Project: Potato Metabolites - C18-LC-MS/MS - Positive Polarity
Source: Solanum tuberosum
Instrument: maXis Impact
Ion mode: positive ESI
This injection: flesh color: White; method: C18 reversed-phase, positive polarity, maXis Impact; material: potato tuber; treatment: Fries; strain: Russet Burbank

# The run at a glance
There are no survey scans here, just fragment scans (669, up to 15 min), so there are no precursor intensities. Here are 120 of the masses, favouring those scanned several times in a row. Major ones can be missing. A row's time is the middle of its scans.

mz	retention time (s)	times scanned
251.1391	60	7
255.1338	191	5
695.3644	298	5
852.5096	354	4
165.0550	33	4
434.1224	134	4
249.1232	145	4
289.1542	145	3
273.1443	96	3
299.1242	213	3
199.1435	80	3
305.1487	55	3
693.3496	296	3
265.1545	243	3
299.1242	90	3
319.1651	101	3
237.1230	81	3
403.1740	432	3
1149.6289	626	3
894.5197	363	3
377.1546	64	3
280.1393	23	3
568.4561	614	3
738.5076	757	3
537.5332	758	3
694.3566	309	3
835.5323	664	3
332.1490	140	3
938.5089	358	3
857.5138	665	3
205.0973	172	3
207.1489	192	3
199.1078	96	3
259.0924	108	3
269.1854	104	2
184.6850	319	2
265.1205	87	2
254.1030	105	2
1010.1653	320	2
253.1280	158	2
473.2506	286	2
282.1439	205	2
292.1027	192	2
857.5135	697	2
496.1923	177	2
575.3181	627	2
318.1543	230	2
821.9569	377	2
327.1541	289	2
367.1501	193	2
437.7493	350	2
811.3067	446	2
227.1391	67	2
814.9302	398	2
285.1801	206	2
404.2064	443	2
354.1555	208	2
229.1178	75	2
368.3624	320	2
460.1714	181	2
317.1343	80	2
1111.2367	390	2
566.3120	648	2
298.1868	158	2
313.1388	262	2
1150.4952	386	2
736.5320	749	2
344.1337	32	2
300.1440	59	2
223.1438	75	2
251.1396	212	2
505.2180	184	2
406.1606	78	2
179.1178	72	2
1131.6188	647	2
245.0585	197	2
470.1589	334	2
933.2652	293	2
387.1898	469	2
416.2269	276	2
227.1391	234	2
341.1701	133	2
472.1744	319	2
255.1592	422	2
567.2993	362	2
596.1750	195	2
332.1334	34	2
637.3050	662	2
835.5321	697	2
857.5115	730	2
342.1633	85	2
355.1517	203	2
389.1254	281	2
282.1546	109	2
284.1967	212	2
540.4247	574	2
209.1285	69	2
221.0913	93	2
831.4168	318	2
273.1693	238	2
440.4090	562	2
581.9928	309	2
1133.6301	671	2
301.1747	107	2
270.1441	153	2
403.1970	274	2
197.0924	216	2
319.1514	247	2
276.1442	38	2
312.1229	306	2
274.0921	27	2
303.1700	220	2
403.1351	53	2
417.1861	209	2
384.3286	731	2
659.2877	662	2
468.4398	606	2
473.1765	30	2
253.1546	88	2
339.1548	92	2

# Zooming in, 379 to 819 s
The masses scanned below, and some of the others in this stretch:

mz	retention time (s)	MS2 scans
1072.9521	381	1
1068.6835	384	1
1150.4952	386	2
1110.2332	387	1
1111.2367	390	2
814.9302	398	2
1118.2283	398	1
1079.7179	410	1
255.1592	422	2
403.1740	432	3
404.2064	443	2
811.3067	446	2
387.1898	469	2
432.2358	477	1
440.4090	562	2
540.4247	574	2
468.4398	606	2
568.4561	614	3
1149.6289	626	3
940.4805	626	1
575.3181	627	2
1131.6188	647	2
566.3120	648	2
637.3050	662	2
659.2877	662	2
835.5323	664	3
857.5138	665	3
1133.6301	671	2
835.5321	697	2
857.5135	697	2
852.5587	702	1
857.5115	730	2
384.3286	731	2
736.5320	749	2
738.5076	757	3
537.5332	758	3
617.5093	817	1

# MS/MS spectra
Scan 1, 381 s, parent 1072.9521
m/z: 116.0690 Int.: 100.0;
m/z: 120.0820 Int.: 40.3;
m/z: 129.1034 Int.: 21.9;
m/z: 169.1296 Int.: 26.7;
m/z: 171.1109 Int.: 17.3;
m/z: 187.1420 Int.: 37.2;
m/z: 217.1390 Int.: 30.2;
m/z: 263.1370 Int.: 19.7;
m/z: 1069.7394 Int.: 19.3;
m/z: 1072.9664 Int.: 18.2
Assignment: By mass alone: 116.0690 C5H10NO2+.

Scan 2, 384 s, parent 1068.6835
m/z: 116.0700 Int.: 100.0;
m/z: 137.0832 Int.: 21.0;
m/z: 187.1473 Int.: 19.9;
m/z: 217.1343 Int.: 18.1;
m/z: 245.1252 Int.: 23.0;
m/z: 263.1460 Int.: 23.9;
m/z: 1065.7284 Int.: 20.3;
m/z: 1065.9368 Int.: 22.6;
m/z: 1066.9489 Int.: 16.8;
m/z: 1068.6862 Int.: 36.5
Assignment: By mass alone: 116.0700 C5H10NO2+.

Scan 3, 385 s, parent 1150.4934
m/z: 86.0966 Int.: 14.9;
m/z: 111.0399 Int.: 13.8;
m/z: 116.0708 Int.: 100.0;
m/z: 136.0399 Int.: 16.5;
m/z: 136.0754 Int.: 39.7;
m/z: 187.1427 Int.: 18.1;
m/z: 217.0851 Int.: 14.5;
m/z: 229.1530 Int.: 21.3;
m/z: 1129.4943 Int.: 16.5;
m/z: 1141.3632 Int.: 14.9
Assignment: By mass alone: 116.0708 C5H10NO2+, 86.0966 C5H12N+.

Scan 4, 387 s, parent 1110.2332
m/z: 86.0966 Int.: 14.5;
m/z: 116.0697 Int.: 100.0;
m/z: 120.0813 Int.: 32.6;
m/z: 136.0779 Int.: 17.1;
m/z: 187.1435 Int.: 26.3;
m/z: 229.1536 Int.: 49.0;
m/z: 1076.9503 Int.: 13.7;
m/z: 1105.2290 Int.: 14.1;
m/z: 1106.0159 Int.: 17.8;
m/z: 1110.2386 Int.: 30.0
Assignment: By mass alone: 120.0813 C8H10N+, 116.0697 C5H10NO2+, 86.0966 C5H12N+. Possible markers: 120.0813 (phenylalanine immonium).

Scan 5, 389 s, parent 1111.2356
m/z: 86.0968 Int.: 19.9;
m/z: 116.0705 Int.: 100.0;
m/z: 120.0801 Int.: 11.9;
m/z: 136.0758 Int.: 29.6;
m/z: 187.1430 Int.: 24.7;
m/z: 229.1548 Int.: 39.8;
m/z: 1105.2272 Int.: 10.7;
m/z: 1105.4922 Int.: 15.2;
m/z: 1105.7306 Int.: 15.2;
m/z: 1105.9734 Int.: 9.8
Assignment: By mass alone: 120.0801 C8H10N+, 116.0705 C5H10NO2+, 86.0968 C5H12N+. Possible markers: 86.0968 (leucine or isoleucine immonium).

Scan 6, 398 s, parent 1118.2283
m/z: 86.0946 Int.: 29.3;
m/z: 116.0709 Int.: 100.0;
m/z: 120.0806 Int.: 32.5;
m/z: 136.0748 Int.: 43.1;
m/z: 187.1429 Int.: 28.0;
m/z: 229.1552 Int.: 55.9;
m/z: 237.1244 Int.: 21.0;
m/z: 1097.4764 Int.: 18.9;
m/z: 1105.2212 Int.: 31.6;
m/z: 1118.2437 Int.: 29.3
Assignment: By mass alone: 120.0806 C8H10N+, 116.0709 C5H10NO2+. Possible markers: 120.0806 (phenylalanine immonium).

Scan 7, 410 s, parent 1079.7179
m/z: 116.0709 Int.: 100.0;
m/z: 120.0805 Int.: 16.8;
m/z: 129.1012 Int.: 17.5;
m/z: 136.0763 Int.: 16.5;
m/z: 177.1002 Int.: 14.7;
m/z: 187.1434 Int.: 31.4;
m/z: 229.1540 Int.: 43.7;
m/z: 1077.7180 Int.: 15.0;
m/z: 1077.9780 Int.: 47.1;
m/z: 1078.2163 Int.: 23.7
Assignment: By mass alone: 136.0763 C8H10NO+, 120.0805 C8H10N+, 116.0709 C5H10NO2+. Possible markers: 136.0763 (tyrosine immonium), 120.0805 (phenylalanine immonium).

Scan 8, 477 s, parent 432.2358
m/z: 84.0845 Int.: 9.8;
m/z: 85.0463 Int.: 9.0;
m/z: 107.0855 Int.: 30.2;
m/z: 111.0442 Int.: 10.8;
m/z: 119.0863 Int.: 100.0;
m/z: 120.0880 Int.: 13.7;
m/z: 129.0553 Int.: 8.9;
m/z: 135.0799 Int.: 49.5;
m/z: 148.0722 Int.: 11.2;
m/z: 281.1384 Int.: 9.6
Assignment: Fragments: 281.1384 C15H21O5+, 135.0799 C9H11O+, 129.0553 C6H9O3+, 119.0863 C9H11+, 111.0442 C6H7O2+, 107.0855 C8H11+. Ion formula C24H34NO6+; adduct and structure open. (p = 0.95)

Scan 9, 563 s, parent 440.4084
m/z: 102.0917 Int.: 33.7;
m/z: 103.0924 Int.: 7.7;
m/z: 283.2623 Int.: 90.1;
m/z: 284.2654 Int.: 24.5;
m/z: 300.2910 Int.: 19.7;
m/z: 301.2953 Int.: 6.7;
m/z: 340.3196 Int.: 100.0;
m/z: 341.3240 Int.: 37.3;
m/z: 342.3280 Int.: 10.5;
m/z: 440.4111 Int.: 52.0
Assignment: C27H54NO3+; most likely C27H53NO3 as [M+H]+. No structure assigned. (p = 0.93). Likely class: Fatty Acyls.
Structure candidates for C27H53NO3 [M+H]+, most likely first: CCCCCCCCCCCCCCCC(=O)OCCN1C(C)(C)CC(O)CC1(C)C (in silico) 0.21; none of these 0.79

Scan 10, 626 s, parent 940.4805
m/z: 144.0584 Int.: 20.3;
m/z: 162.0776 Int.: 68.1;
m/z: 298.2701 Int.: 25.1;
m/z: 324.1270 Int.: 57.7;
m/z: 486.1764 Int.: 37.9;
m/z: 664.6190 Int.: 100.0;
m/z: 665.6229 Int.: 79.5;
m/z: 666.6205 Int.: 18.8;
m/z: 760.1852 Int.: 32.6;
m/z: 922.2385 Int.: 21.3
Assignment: No annotation.

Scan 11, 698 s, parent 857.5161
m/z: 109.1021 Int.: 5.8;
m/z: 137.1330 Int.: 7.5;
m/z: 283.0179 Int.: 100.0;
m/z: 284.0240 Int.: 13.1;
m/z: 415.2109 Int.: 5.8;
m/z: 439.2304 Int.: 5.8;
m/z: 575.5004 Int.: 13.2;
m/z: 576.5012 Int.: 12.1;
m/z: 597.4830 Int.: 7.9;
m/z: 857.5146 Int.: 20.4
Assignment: Probably PI 34:2, C43H79O13P, as [M+Na]+. (p = 0.84)

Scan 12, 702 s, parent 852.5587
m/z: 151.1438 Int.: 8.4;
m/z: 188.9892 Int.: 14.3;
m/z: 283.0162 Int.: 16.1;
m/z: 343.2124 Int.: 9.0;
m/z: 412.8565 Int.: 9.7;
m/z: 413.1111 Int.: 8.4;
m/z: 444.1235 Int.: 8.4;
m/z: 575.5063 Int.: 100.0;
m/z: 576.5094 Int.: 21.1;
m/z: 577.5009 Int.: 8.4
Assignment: Comes out with scan 11, and the two masses fit one molecule, C43H79O13P, as [M+Na]+ there and [M+NH4]+ here. That would make the ion C43H83NO13P+.

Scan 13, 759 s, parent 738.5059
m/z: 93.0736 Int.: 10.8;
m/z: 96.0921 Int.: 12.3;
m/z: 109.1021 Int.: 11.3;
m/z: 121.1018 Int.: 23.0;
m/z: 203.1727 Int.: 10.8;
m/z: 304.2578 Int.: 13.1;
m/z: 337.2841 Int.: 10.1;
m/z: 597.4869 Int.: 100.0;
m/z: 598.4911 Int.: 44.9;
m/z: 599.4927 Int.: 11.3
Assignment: Level 3: PE 36:5 | C41H72NO8P | [M+H]+.

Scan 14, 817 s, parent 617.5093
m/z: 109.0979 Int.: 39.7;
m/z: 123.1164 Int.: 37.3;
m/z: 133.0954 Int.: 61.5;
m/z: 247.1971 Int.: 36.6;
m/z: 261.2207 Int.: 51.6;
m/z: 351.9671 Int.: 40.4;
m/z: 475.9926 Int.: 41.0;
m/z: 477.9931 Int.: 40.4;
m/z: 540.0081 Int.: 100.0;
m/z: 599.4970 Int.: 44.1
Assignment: Neutral losses: H2O to 599.4970. By mass alone: 123.1164 C9H15+.

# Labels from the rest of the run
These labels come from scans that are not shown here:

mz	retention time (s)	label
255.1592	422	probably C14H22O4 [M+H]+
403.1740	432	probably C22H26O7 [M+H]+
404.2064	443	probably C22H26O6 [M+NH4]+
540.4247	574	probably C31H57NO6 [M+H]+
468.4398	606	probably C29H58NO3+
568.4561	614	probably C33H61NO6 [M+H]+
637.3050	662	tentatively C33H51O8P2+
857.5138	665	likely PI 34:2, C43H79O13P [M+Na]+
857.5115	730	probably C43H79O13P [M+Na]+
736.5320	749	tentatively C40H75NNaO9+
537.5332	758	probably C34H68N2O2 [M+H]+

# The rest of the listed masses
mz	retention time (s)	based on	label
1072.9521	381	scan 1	unknown
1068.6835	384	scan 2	unknown
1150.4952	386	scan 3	unknown
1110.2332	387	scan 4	unknown
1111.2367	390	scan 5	unknown
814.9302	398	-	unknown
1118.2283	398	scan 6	unknown
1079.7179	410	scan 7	unknown
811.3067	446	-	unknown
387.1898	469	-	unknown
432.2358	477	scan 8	C24H34NO6+
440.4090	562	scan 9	probably C27H53NO3 [M+H]+
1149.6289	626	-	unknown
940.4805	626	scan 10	unknown
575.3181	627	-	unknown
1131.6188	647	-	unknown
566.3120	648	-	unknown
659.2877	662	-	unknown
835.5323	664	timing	probably [M+H]+ of the molecule that gives 857.5138 (likely PI 34:2)
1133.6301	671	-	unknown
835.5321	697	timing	probably [M+H]+ of the molecule that gives 857.5135 (likely PI 34:2)
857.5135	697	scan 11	likely PI 34:2, C43H79O13P [M+Na]+
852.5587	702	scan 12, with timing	probably [M+NH4]+ of the molecule that gives 857.5135 (likely PI 34:2)
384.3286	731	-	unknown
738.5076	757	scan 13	PE 36:5, C41H72NO8P [M+H]+
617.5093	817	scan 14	unknown

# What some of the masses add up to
- At 665 s, 2 masses probably come from one molecule, likely PI 34:2 (C43H79O13P): 857.5138 [M+Na]+ and 835.5323 [M+H]+.
- At 697 s, 3 masses probably come from one molecule, likely PI 34:2 (C43H79O13P): 857.5135 [M+Na]+, 835.5321 [M+H]+ and 852.5587 [M+NH4]+.